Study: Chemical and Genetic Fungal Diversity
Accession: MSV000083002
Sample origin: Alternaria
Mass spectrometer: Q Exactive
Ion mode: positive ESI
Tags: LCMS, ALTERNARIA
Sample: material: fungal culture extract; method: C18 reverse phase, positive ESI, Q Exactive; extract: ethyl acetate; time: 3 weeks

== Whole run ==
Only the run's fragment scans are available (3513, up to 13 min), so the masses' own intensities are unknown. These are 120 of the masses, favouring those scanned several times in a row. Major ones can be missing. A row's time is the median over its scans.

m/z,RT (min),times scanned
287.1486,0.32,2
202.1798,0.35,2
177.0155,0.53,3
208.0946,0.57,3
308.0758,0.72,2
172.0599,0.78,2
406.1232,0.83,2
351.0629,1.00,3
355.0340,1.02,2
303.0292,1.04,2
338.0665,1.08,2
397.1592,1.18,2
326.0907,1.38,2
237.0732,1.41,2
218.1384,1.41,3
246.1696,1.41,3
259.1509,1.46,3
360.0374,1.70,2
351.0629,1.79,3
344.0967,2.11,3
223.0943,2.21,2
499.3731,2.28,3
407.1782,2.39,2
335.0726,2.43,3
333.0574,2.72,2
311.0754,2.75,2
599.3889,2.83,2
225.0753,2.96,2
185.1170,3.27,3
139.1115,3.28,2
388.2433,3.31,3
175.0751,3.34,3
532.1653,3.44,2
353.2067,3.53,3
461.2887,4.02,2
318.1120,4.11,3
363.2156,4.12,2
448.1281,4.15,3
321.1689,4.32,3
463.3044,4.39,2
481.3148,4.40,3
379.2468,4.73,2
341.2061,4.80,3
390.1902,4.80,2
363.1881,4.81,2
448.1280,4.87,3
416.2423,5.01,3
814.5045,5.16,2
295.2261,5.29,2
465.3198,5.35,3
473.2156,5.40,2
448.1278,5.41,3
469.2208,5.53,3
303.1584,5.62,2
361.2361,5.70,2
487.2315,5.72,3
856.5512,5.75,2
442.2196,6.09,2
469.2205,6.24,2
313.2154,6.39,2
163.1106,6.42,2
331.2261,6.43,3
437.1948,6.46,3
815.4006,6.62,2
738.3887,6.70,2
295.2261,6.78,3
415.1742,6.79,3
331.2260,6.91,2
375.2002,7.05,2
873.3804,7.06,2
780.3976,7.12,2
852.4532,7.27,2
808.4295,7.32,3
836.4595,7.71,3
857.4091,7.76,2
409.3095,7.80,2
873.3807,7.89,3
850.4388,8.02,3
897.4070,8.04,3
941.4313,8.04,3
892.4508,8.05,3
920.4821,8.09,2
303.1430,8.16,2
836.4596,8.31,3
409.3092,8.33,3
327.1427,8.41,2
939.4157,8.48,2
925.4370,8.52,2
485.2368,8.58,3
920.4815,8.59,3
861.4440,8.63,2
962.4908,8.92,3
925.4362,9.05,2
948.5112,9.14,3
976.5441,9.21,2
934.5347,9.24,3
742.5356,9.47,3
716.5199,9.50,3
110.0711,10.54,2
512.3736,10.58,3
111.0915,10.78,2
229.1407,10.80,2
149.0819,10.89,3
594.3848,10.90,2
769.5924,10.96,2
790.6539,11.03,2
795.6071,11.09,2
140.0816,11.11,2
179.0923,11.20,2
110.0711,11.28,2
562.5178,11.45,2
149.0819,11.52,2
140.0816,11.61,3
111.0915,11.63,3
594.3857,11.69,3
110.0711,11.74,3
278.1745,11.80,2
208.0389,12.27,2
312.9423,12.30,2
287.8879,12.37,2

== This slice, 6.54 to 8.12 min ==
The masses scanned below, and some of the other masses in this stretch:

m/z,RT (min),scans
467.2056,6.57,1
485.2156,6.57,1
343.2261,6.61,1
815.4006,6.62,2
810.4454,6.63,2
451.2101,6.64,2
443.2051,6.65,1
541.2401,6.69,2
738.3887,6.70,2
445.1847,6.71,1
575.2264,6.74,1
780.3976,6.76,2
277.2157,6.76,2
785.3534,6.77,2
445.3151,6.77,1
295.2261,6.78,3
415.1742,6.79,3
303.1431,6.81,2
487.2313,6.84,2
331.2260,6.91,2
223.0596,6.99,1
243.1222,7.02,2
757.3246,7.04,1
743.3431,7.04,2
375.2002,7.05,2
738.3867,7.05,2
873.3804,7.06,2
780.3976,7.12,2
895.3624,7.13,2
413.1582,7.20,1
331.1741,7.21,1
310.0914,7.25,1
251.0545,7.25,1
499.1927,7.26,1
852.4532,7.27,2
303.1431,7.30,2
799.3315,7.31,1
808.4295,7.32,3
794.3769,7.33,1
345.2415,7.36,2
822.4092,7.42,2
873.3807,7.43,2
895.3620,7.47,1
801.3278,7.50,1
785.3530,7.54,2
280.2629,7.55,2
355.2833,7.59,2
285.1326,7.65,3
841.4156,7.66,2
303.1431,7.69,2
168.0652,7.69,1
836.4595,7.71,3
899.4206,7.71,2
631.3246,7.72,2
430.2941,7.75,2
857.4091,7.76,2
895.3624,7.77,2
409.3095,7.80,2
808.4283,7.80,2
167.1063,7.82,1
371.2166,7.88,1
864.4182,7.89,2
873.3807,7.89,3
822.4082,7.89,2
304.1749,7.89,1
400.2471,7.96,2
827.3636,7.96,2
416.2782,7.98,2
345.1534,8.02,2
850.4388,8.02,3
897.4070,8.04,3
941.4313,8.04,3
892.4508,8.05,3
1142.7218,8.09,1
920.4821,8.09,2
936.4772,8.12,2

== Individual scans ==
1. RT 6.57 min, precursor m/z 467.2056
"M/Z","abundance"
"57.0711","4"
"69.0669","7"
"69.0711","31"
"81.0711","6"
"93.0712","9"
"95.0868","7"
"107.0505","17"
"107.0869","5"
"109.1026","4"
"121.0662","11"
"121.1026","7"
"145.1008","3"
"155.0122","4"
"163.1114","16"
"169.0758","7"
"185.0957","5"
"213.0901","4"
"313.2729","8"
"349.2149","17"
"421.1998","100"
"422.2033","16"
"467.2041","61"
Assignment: Composition C27H31O7+; not identified further. This ion alone may not settle the call. Confidence 0.96.
Peak assignments: m/z 467.2041 C27H31O7+ (precursor) | m/z 421.1998 C26H29O5+ (CH2O2 lost) | m/z 349.2149 C24H29O2+ (C3H2O5 lost) | m/z 185.0957 C13H13O+ | m/z 163.1114 C11H15O+

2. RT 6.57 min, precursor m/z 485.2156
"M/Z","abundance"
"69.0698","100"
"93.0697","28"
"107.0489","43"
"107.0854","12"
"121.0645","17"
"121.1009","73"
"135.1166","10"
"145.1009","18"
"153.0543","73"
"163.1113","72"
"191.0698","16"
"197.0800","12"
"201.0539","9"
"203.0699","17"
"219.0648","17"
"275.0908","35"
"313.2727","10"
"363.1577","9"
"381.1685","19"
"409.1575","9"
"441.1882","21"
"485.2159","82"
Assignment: Composition C27H33O8+; not identified further. Confidence 0.98.
Peak assignments: m/z 485.2159 C27H33O8+ (precursor) | m/z 441.1882 C25H29O7+ (C2H4O lost) | m/z 381.1685 C23H25O5+ (C4H8O3 lost) | m/z 363.1577 C23H23O4+ (C4H10O4 lost) | m/z 275.0908 C15H15O5+ | m/z 219.0648 C12H11O4+ | m/z 203.0699 C12H11O3+ | m/z 201.0539 C12H9O3+ | m/z 197.0800 C10H13O4+ | m/z 191.0698 C11H11O3+ | m/z 163.1113 C11H15O+ | m/z 153.0543 C8H9O3+ | m/z 145.1009 C11H13+ | m/z 135.1166 C10H15+ | m/z 121.1009 C9H13+ | m/z 121.0645 C8H9O+ | m/z 107.0854 C8H11+ | m/z 107.0489 C7H7O+ | m/z 93.0697 C7H9+ | m/z 69.0698 C5H9+

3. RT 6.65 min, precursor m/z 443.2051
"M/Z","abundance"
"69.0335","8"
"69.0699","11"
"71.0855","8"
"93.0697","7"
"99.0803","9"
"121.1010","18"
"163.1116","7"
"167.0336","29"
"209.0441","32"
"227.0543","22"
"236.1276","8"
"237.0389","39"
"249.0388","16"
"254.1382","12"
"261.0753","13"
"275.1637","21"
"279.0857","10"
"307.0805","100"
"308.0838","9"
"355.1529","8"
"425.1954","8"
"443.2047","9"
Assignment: Best ion formula, uncertain: C25H31O7+. Confidence 0.79.
Peak assignments: m/z 443.2047 C25H31O7+ (precursor) | m/z 425.1954 C25H29O6+ (H2O lost) | m/z 355.1529 C21H23O5+ (C4H8O2 lost) | m/z 307.0805 C15H15O7+ (C10H16 lost) | m/z 279.0857 C14H15O6+ (C11H16O lost) | m/z 275.1637 C17H23O3+ (C8H8O4 lost) | m/z 261.0753 C14H13O5+ (C11H18O2 lost) | m/z 249.0388 C12H9O6+ (C13H22O lost) | m/z 237.0389 C11H9O6+ | m/z 227.0543 C10H11O6+ | m/z 209.0441 C10H9O5+ | m/z 167.0336 C8H7O4+ | m/z 163.1116 C11H15O+ | m/z 121.1010 C9H13+ | m/z 99.0803 C6H11O+ | m/z 93.0697 C7H9+ | m/z 71.0855 C5H11+ | m/z 69.0699 C5H9+ | m/z 69.0335 C4H5O+

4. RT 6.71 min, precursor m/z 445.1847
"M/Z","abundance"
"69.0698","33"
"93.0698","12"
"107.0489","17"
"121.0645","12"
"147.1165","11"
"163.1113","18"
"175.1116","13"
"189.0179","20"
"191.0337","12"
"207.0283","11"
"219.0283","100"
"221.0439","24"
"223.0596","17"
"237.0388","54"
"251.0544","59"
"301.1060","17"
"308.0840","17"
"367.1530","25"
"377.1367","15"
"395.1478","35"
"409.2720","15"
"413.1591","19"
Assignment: Composition C24H29O8+; not identified further. Confidence 0.99.
Peak assignments: m/z 413.1591 C23H25O7+ (CH4O lost) | m/z 395.1478 C23H23O6+ | m/z 377.1367 C23H21O5+ | m/z 367.1530 C22H23O5+ (C2H6O3 lost) | m/z 301.1060 C17H17O5+ (C7H12O3 lost) | m/z 251.0544 C12H11O6+ (C12H18O2 lost) | m/z 237.0388 C11H9O6+ | m/z 223.0596 C11H11O5+ | m/z 221.0439 C11H9O5+ | m/z 219.0283 C11H7O5+ | m/z 207.0283 C10H7O5+ | m/z 191.0337 C10H7O4+ | m/z 175.1116 C12H15O+ | m/z 163.1113 C11H15O+ | m/z 147.1165 C11H15+ | m/z 121.0645 C8H9O+ | m/z 107.0489 C7H7O+ | m/z 93.0698 C7H9+ | m/z 69.0698 C5H9+

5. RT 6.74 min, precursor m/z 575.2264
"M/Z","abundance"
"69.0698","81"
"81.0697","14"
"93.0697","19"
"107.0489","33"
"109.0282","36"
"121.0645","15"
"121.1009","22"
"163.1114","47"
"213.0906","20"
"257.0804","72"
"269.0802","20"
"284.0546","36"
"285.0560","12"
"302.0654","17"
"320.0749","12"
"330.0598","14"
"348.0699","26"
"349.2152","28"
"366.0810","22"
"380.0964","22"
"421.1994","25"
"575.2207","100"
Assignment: Small ions: 163.1114 C11H15O+, 121.1009 C9H13+, 121.0645 C8H9O+, 109.0282 C6H5O2+, 107.0489 C7H7O+, 93.0697 C7H9+, 81.0697 C6H9+, 69.0698 C5H9+. No formula scored well. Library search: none.

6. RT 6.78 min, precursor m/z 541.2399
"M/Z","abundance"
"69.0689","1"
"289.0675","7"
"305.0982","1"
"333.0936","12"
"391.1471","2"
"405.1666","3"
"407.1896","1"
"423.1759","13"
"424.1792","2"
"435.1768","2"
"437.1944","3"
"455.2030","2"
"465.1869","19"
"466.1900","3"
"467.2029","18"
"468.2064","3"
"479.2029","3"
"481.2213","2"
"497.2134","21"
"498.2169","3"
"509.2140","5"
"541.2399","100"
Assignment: Ion C28H38NaO9+, likely [M+Na]+ of C28H38O9; structure open. Confidence 0.93.
Peak assignments: m/z 541.2399 C28H38NaO9+ (precursor) | m/z 509.2140 C27H34NaO8+ (CH4O lost) | m/z 497.2134 C26H34NaO8+ (C2H4O lost) | m/z 481.2213 C28H33O7+ | m/z 479.2029 C26H32NaO7+ (C2H6O2 lost) | m/z 467.2029 C25H32NaO7+ (C3H6O2 lost) | m/z 465.1869 C25H30NaO7+ (C3H8O2 lost) | m/z 455.2030 C24H32NaO7+ (C4H6O2 lost) | m/z 437.1944 C26H29O6+ | m/z 435.1768 C24H28NaO6+ (C4H10O3 lost) | m/z 423.1759 C23H28NaO6+ (C5H10O3 lost) | m/z 405.1666 C23H26NaO5+ (C5H12O4 lost) | m/z 333.0936 C15H18NaO7+ | m/z 305.0982 C14H18NaO6+ | m/z 289.0675 C13H14NaO6+ | m/z 69.0689 C5H9+

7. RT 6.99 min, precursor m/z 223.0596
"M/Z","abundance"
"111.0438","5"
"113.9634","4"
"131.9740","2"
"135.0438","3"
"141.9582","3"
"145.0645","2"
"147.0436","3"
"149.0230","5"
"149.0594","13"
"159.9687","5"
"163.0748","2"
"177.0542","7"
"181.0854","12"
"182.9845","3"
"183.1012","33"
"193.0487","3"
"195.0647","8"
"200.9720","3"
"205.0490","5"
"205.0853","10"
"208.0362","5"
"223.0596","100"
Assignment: Best ion formula, uncertain: C11H11O5+.

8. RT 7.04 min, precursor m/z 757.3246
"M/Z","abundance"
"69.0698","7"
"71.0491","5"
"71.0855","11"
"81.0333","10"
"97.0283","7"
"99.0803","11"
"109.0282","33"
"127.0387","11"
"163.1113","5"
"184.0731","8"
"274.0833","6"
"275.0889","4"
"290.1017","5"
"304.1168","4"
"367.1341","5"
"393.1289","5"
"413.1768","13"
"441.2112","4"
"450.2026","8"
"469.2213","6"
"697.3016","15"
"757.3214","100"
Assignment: Small ions: 163.1113 C11H15O+, 127.0387 C6H7O3+, 109.0282 C6H5O2+, 99.0803 C6H11O+, 97.0283 C5H5O2+, 81.0333 C5H5O+, 71.0855 C5H11+, 71.0491 C4H7O+, 69.0698 C5H9+. No formula scored well. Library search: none.

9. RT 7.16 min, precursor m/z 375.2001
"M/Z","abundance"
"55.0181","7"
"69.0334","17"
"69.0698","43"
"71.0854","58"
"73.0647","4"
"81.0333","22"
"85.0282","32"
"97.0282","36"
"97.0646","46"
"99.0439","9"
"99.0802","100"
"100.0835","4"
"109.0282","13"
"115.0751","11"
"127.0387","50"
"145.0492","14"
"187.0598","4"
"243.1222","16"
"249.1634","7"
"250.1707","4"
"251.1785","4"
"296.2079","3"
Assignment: Composition C18H31O8+; not identified further. Confidence 0.93. Class: Saccharolipids.
Peak assignments: m/z 243.1222 C12H19O5+ (C6H12O3 lost) | m/z 187.0598 C8H11O5+ (C10H20O3 lost) | m/z 145.0492 C6H9O4+ | m/z 127.0387 C6H7O3+ | m/z 115.0751 C6H11O2+ | m/z 109.0282 C6H5O2+ | m/z 99.0802 C6H11O+ | m/z 99.0439 C5H7O2+ | m/z 97.0646 C6H9O+ | m/z 97.0282 C5H5O2+ | m/z 85.0282 C4H5O2+ | m/z 81.0333 C5H5O+ | m/z 71.0854 C5H11+ | m/z 69.0698 C5H9+ | m/z 69.0334 C4H5O+ | m/z 55.0181 C3H3O+

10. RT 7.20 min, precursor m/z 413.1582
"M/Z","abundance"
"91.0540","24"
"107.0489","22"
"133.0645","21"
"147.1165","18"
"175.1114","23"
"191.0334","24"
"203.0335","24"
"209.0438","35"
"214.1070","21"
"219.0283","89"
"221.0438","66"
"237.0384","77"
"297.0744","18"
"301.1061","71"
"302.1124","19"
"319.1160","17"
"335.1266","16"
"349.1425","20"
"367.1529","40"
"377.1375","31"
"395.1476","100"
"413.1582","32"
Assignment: Composition C23H25O7+; not identified further. Confidence 0.99.
Peak assignments: m/z 413.1582 C23H25O7+ (precursor) | m/z 395.1476 C23H23O6+ (H2O lost) | m/z 377.1375 C23H21O5+ (2 H2O lost) | m/z 367.1529 C22H23O5+ (CH2O2 lost) | m/z 349.1425 C22H21O4+ (CH2O2 + H2O lost) | m/z 335.1266 C21H19O4+ (C2H6O3 lost) | m/z 319.1160 C17H19O6+ (C6H6O lost) | m/z 301.1061 C17H17O5+ (C6H8O2 lost) | m/z 297.0744 C17H13O5+ (C6H12O2 lost) | m/z 237.0384 C11H9O6+ (C12H16O lost) | m/z 221.0438 C11H9O5+ (C12H16O2 lost) | m/z 219.0283 C11H7O5+ (C12H18O2 lost) | m/z 209.0438 C10H9O5+ | m/z 203.0335 C11H7O4+ | m/z 191.0334 C10H7O4+ | m/z 175.1114 C12H15O+ | m/z 147.1165 C11H15+ | m/z 133.0645 C9H9O+ | m/z 107.0489 C7H7O+ | m/z 91.0540 C7H7+

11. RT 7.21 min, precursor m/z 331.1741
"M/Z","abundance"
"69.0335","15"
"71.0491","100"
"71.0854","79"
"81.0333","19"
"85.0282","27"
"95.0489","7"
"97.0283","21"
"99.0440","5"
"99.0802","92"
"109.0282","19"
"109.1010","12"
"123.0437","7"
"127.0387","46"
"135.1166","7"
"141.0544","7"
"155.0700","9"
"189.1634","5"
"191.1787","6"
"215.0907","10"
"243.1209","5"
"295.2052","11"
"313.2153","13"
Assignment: Composition C16H27O7+; not identified further. Confidence 0.99.
Peak assignments: m/z 215.0907 C10H15O5+ (C6H12O2 lost) | m/z 191.1787 C14H23+ (C2H4O7 lost) | m/z 189.1634 C14H21+ (C2H6O7 lost) | m/z 155.0700 C8H11O3+ (C8H16O4 lost) | m/z 141.0544 C7H9O3+ (C9H18O4 lost) | m/z 135.1166 C10H15+ (C6H12O7 lost) | m/z 127.0387 C6H7O3+ | m/z 123.0437 C7H7O2+ | m/z 109.1010 C8H13+ | m/z 109.0282 C6H5O2+ | m/z 99.0802 C6H11O+ | m/z 99.0440 C5H7O2+ | m/z 97.0283 C5H5O2+ | m/z 95.0489 C6H7O+ | m/z 85.0282 C4H5O2+ | m/z 81.0333 C5H5O+ | m/z 71.0854 C5H11+ | m/z 71.0491 C4H7O+ | m/z 69.0335 C4H5O+

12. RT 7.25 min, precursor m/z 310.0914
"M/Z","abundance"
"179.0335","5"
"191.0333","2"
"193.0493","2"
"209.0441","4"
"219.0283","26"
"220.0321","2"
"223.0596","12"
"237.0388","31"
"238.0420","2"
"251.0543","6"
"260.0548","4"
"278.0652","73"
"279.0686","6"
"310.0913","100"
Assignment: Level 4: C14H16NO7+.
Peak assignments: m/z 310.0913 C14H16NO7+ (precursor) | m/z 278.0652 C13H12NO6+ (CH4O lost) | m/z 260.0548 C13H10NO5+ | m/z 251.0543 C12H11O6+ (C2H5NO lost) | m/z 237.0388 C11H9O6+ (C3H7NO lost) | m/z 223.0596 C11H11O5+ (C3H5NO2 lost) | m/z 219.0283 C11H7O5+ (C3H9NO2 lost) | m/z 209.0441 C10H9O5+ (C4H7NO2 lost) | m/z 179.0335 C9H7O4+ (C5H9NO3 lost)

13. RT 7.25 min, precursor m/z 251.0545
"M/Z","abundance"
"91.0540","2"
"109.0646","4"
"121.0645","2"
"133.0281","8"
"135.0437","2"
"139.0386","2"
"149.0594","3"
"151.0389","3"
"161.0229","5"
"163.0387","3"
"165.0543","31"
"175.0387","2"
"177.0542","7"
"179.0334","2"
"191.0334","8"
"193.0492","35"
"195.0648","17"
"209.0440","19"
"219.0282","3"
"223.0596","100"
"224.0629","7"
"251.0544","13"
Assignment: Composition C12H11O6+; not identified further. Confidence 1.00.
Peak assignments: m/z 251.0544 C12H11O6+ (precursor) | m/z 223.0596 C11H11O5+ (CO lost) | m/z 209.0440 C10H9O5+ (C2H2O lost) | m/z 195.0648 C10H11O4+ (C2O2 lost) | m/z 193.0492 C10H9O4+ (C2H2O2 lost) | m/z 191.0334 C10H7O4+ (C2H4O2 lost) | m/z 177.0542 C10H9O3+ (C2H2O3 lost) | m/z 165.0543 C9H9O3+ (C3H2O3 lost) | m/z 161.0229 C9H5O3+ (C3H6O3 lost) | m/z 133.0281 C8H5O2+ (C4H6O4 lost)

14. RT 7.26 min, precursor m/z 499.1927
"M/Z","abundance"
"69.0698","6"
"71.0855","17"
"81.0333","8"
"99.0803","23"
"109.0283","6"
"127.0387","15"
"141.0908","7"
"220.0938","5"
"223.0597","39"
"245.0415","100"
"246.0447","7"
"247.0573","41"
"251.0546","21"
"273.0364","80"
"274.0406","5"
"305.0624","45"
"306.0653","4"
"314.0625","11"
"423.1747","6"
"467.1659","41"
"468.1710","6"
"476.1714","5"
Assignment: Ion C25H32NaO9+, likely [M+Na]+ of C25H32O9; structure open. Confidence 0.90.
Peak assignments: m/z 467.1659 C24H28NaO8+ (CH4O lost) | m/z 314.0625 C13H14O9+• | m/z 305.0624 C13H14NaO7+ (C12H18O2 lost) | m/z 273.0364 C12H10NaO6+ | m/z 251.0546 C12H11O6+ | m/z 247.0573 C11H12NaO5+ | m/z 245.0415 C11H10NaO5+ | m/z 223.0597 C11H11O5+ | m/z 141.0908 C8H13O2+ | m/z 127.0387 C6H7O3+ | m/z 109.0283 C6H5O2+ | m/z 99.0803 C6H11O+ | m/z 81.0333 C5H5O+ | m/z 71.0855 C5H11+ | m/z 69.0698 C5H9+

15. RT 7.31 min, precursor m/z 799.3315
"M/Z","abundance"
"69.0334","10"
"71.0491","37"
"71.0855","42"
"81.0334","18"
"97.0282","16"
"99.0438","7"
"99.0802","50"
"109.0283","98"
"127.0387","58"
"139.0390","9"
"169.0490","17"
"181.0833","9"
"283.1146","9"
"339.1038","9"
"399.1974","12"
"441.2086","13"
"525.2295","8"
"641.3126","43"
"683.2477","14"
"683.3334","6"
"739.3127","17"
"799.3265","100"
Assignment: Precursor loses C2H4O2 to 739.3127. Small ions: 139.0390 C7H7O3+, 127.0387 C6H7O3+, 109.0283 C6H5O2+, 99.0802 C6H11O+, 99.0438 C5H7O2+, 97.0282 C5H5O2+, 81.0334 C5H5O+, 71.0855 C5H11+, 71.0491 C4H7O+, 69.0334 C4H5O+. No formula scored well. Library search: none.

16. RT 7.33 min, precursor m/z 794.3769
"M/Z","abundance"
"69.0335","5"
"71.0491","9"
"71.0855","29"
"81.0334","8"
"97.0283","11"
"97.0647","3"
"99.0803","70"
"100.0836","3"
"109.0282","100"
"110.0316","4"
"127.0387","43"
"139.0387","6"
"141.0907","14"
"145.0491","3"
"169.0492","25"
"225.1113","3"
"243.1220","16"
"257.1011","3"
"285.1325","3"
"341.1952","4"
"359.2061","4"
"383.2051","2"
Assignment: Small ions: 169.0492 C8H9O4+, 141.0907 C8H13O2+, 139.0387 C7H7O3+, 127.0387 C6H7O3+, 109.0282 C6H5O2+, 99.0803 C6H11O+, 97.0283 C5H5O2+, 81.0334 C5H5O+, 71.0855 C5H11+, 71.0491 C4H7O+. No formula scored well. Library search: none.

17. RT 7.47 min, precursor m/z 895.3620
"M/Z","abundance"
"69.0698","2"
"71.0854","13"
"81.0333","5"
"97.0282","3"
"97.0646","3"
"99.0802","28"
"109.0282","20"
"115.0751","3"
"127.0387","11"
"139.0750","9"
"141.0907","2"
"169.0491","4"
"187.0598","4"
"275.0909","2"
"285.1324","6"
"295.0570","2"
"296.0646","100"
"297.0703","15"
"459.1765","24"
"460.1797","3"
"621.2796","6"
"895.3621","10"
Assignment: Small ions: 127.0387 C6H7O3+, 109.0282 C6H5O2+, 99.0802 C6H11O+, 71.0854 C5H11+. No formula scored well. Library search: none.

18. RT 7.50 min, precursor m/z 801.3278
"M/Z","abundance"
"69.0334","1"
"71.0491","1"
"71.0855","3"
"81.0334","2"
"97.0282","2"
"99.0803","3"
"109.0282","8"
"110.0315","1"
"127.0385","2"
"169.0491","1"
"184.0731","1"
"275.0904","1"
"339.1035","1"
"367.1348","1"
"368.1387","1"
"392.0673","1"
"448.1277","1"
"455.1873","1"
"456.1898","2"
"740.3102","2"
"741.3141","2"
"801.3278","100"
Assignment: Small ions: 127.0385 C6H7O3+, 109.0282 C6H5O2+, 99.0803 C6H11O+, 97.0282 C5H5O2+, 81.0334 C5H5O+, 71.0855 C5H11+, 71.0491 C4H7O+, 69.0334 C4H5O+. No formula scored well. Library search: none.

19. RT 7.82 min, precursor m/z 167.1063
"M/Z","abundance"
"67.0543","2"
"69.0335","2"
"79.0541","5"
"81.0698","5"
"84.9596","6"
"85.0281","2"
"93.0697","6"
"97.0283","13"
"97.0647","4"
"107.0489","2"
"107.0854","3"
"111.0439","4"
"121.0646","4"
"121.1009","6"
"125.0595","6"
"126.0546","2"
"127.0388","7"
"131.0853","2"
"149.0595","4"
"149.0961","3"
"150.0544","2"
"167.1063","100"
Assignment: Composition C10H15O2+; not identified further. Confidence 1.00.
Peak assignments: m/z 167.1063 C10H15O2+ (precursor) | m/z 149.0961 C10H13O+ (H2O lost) | m/z 131.0853 C10H11+ (2 H2O lost) | m/z 125.0595 C7H9O2+ (C3H6 lost) | m/z 121.1009 C9H13+ (CH2O2 lost) | m/z 121.0646 C8H9O+ (C2H6O lost) | m/z 111.0439 C6H7O2+ (C4H8 lost) | m/z 107.0854 C8H11+ (C2H4O2 lost) | m/z 107.0489 C7H7O+ (C3H8O lost) | m/z 97.0647 C6H9O+ (C4H6O lost) | m/z 97.0283 C5H5O2+ (C5H10 lost) | m/z 93.0697 C7H9+ (C3H6O2 lost) | m/z 85.0281 C4H5O2+ (C6H10 lost) | m/z 81.0698 C6H9+ (C4H6O2 lost) | m/z 79.0541 C6H7+ (C4H8O2 lost) | m/z 69.0335 C4H5O+ (C6H10O lost) | m/z 67.0543 C5H7+ (C5H8O2 lost)

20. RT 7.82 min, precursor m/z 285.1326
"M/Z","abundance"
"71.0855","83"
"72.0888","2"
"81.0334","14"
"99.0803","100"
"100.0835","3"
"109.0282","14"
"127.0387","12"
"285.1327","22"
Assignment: Best ion formula, uncertain: C14H21O6+. Confidence 0.82.
Peak assignments: m/z 285.1327 C14H21O6+ (precursor) | m/z 127.0387 C6H7O3+ (C8H14O3 lost) | m/z 109.0282 C6H5O2+ (C8H16O4 lost) | m/z 99.0803 C6H11O+ (C8H10O5 lost) | m/z 81.0334 C5H5O+ | m/z 71.0855 C5H11+

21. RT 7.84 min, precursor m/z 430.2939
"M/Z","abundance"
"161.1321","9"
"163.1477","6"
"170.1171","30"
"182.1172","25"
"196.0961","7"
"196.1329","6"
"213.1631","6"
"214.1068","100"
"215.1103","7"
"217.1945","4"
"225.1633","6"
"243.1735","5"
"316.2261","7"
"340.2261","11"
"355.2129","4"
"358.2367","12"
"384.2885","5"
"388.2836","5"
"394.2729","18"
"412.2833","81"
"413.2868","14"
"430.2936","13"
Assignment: [M+H]+ of C26H39NO4; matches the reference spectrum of C1(C)(C2C=CC3CC(C)CC(C)C3C2C(=O)c2c(O)c(C(C)CC)n(C)c2O)OC1C.
Peak assignments: m/z 430.2936 C26H40NO4+ (precursor) | m/z 412.2833 C26H38NO3+ (H2O lost) | m/z 394.2729 C26H36NO2+ (2 H2O lost) | m/z 388.2836 C24H38NO3+ (C2H2O lost) | m/z 384.2885 C25H38NO2+ (CH2O2 lost) | m/z 358.2367 C22H32NO3+ from *C1C=CC2CC(C)CC(C)C2C1C(=O)c1c(O)c(C(C)CC)n(C)c1O | m/z 340.2261 C22H30NO2+ (C4H10O2 lost) | m/z 316.2261 C20H30NO2+ (C6H10O2 lost) | m/z 243.1735 C17H23O+ (C9H17NO3 lost) | m/z 225.1633 C17H21+ | m/z 217.1945 C16H25+ | m/z 214.1068 C10H16NO4+ | m/z 213.1631 C16H21+ | m/z 196.1329 C11H18NO2+ | m/z 196.0961 C10H14NO3+ from *C(=O)c1c(O)c(C(C)CC)n(C)c1O | m/z 182.1172 C10H16NO2+ | m/z 170.1171 C9H16NO2+ from *c1c(O)c(C(C)CC)n(C)c1O | m/z 163.1477 C12H19+ | m/z 161.1321 C12H17+

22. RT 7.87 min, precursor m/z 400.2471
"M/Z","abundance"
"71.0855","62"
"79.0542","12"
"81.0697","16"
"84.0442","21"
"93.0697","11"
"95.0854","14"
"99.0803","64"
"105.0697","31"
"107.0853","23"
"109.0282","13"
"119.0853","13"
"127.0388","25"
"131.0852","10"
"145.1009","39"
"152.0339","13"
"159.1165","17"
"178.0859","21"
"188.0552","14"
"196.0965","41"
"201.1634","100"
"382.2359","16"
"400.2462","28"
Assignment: C24H33NO4, [M+H]+: Altersetin or an isomer (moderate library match). CC=CC=CC1C=CC2CC(C)CCC2C1(C)C(O)=C1C(=O)C(C(C)O)N=C1O The spectrum does not separate it from CC=CC=CC1C=CC2CC(C)CCC2C1(C)C(=O)c1c(O)[nH]c(C(C)O)c1O. Class: Pyrrolines.
Peak assignments: m/z 400.2462 C24H34NO4+ (precursor) | m/z 382.2359 C24H32NO3+ (H2O lost) | m/z 201.1634 C15H21+ (C9H13NO4 lost) | m/z 196.0965 C10H14NO3+ | m/z 178.0859 C10H12NO2+ | m/z 159.1165 C12H15+ | m/z 152.0339 C7H6NO3+ | m/z 145.1009 C11H13+ | m/z 131.0852 C10H11+ | m/z 119.0853 C9H11+ | m/z 107.0853 C8H11+ | m/z 105.0697 C8H9+ | m/z 95.0854 C7H11+ | m/z 93.0697 C7H9+ | m/z 84.0442 C4H6NO+ | m/z 81.0697 C6H9+ | m/z 79.0542 C6H7+

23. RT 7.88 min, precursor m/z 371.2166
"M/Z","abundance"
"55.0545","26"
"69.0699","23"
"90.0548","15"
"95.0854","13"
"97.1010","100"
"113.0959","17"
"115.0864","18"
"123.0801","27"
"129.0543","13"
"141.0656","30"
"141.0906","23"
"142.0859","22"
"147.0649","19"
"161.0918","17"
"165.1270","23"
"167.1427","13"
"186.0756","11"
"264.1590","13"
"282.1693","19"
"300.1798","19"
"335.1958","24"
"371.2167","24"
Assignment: Formula only (level 4): C18H30N2O6, [M+H]+.
Peak assignments: m/z 371.2167 C18H31N2O6+ (precursor) | m/z 335.1958 C18H27N2O4+ (2 H2O lost) | m/z 300.1798 C15H26NO5+ (C3H5NO lost) | m/z 282.1693 C15H24NO4+ (C3H7NO2 lost) | m/z 264.1590 C15H22NO3+ (C3H9NO3 lost) | m/z 186.0756 C8H12NO4+ (C10H19NO2 lost) | m/z 167.1427 C11H19O+ | m/z 165.1270 C11H17O+ | m/z 161.0918 C6H13N2O3+ | m/z 147.0649 C6H11O4+ | m/z 142.0859 C7H12NO2+ | m/z 141.0906 C8H13O2+ | m/z 141.0656 C6H9N2O2+ | m/z 129.0543 C6H9O3+ | m/z 123.0801 C8H11O+ | m/z 115.0864 C5H11N2O+ | m/z 113.0959 C7H13O+ | m/z 97.1010 C7H13+ | m/z 95.0854 C7H11+ | m/z 90.0548 C3H8NO2+ | m/z 69.0699 C5H9+ | m/z 55.0545 C4H7+

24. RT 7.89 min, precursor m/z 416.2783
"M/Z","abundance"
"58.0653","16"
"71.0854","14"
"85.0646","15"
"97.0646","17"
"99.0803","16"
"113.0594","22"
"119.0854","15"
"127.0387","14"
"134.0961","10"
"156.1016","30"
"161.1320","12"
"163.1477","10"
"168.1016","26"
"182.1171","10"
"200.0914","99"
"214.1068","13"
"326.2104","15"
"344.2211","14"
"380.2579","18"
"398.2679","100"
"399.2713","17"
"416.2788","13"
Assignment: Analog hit: a known compound | CCC(C)c1c(O)c(C(=O)C2C3C(C)CC(C)CC3C=CC2C2(C)OC2C)c(O)n1C | [M+H]+ | delta -14.0157 | -CH2. 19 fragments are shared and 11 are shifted. Likely C25H37NO4, observed as [M+H]+. The link is tentative.
Peak assignments: m/z 416.2788 C25H38NO4+ (precursor) | m/z 398.2679 C25H36NO3+ (H2O lost) | m/z 380.2579 C25H34NO2+ (2 H2O lost) | m/z 344.2211 C21H30NO3+ (C4H8O lost) | m/z 326.2104 C21H28NO2+ (C4H10O2 lost) | m/z 214.1068 C10H16NO4+ | m/z 200.0914 C9H14NO4+ | m/z 182.1171 C10H16NO2+ | m/z 168.1016 C9H14NO2+ | m/z 163.1477 C12H19+ | m/z 161.1320 C12H17+ | m/z 156.1016 C8H14NO2+ | m/z 119.0854 C9H11+ | m/z 97.0646 C6H9O+

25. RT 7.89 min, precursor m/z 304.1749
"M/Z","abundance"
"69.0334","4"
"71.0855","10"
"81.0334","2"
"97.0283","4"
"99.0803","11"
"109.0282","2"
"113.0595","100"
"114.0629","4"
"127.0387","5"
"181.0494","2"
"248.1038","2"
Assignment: Ion C14H26NO6+, likely [M+NH4]+ of C14H22O6; structure open. Confidence 0.96.
Peak assignments: m/z 127.0387 C6H7O3+ (C8H19NO3 lost) | m/z 113.0595 C6H9O2+ (C8H17NO4 lost) | m/z 99.0803 C6H11O+ | m/z 97.0283 C5H5O2+ | m/z 71.0855 C5H11+ | m/z 69.0334 C4H5O+
Possible structures for C14H22O6 [M+NH4]+ (probability): 0.24 C=C(C)C(=O)OCCOCCOCCOC(=O)C(=C)C | 0.76 not listed

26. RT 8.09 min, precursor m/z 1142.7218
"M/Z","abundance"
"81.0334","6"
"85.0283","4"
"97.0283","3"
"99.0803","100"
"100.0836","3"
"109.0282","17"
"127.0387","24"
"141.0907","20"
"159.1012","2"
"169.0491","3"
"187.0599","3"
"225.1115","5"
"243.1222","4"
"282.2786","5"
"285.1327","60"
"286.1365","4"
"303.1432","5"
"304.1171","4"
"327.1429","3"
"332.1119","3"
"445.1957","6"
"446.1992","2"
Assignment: Small ions: 141.0907 C8H13O2+, 127.0387 C6H7O3+, 109.0282 C6H5O2+, 99.0803 C6H11O+, 81.0334 C5H5O+. No formula scored well. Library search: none.

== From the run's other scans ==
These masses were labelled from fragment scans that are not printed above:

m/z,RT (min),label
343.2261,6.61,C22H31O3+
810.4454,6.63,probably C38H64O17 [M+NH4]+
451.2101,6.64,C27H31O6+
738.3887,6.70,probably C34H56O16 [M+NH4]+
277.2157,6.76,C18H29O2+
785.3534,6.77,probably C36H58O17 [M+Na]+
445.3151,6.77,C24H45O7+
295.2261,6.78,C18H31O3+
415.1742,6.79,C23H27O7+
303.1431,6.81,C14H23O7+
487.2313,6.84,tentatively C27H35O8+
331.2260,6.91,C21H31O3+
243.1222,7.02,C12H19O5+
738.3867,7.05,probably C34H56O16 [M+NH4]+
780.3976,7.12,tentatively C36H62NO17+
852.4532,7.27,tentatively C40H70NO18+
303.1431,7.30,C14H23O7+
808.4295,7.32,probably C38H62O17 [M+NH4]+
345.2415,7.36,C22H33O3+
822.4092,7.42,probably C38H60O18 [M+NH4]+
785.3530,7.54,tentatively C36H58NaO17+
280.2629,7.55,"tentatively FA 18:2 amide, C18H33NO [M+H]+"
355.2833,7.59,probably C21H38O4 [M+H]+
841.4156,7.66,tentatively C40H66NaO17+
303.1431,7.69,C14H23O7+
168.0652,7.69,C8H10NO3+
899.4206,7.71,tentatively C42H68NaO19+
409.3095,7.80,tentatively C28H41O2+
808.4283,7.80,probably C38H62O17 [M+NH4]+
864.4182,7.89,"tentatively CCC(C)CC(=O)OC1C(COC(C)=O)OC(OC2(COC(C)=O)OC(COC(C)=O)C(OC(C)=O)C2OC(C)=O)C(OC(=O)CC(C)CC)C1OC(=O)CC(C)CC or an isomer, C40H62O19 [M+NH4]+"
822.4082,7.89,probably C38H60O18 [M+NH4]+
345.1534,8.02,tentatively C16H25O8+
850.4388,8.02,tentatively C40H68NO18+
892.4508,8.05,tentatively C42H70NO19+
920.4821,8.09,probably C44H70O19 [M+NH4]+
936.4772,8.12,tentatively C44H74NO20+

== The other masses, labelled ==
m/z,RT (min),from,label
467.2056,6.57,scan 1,probably C27H31O7+
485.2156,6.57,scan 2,C27H33O8+
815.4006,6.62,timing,probably [M+Na]+ of the molecule that gives 810.4454 (C38H64O17)
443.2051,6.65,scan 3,tentatively C25H31O7+
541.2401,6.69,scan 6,probably C28H38O9 [M+Na]+
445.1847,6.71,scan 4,C24H29O8+
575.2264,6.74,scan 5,no label
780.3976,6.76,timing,probably [M+NH4]+ of the molecule that gives 785.3534 (C36H58O17)
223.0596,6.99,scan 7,tentatively C11H11O5+
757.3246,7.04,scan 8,no label
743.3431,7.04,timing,probably [M+Na]+ of the molecule that gives 738.3867 (C34H56O16)
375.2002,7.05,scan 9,C18H31O8+
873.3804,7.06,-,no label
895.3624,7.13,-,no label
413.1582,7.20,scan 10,C23H25O7+
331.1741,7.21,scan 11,C16H27O7+
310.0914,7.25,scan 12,C14H16NO7+
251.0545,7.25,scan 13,C12H11O6+
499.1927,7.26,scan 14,probably C25H32O9 [M+Na]+
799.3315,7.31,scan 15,no label
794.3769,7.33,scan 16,no label
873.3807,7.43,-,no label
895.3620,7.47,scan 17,no label
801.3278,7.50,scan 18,no label
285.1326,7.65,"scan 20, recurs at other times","tentatively C14H21O6+ (perhaps background, or a peak's tail)"
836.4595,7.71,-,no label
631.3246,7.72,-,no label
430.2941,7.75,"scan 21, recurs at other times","putatively CCC(C)c1c(O)c(C(=O)C2C3C(C)CC(C)CC3C=CC2C2(C)OC2C)c(O)n1C, C26H39NO4 [M+H]+ (perhaps background, or a peak's tail)"
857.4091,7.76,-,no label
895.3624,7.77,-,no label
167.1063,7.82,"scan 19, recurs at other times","C10H15O2+ (perhaps background, or a peak's tail)"
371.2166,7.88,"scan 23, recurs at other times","probably C18H30N2O6 [M+H]+ (perhaps background, or a peak's tail)"
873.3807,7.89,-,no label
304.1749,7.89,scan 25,probably C14H22O6 [M+NH4]+
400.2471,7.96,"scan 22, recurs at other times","tentatively Altersetin or an isomer, C24H33NO4 [M+H]+ (perhaps background, or a peak's tail)"
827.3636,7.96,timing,probably [M+Na]+ of the molecule that gives 822.4082 (C38H60O18)
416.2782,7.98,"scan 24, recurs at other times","probably C25H37NO4 [M+H]+ (perhaps background, or a peak's tail)"
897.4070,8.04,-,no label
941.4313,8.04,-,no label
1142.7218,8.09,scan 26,no label

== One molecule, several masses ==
- At 6.63 min, 2 masses probably come from one molecule, C38H64O17: 810.4454 [M+NH4]+ and 815.4006 [M+Na]+.
- At 6.77 min, 2 masses probably come from one molecule, C36H58O17: 785.3534 [M+Na]+ and 780.3976 [M+NH4]+.
- At 7.05 min, 2 masses probably come from one molecule, C34H56O16: 738.3867 [M+NH4]+ and 743.3431 [M+Na]+.
- At 7.89 min, 2 masses probably come from one molecule, C38H60O18: 822.4082 [M+NH4]+ and 827.3636 [M+Na]+.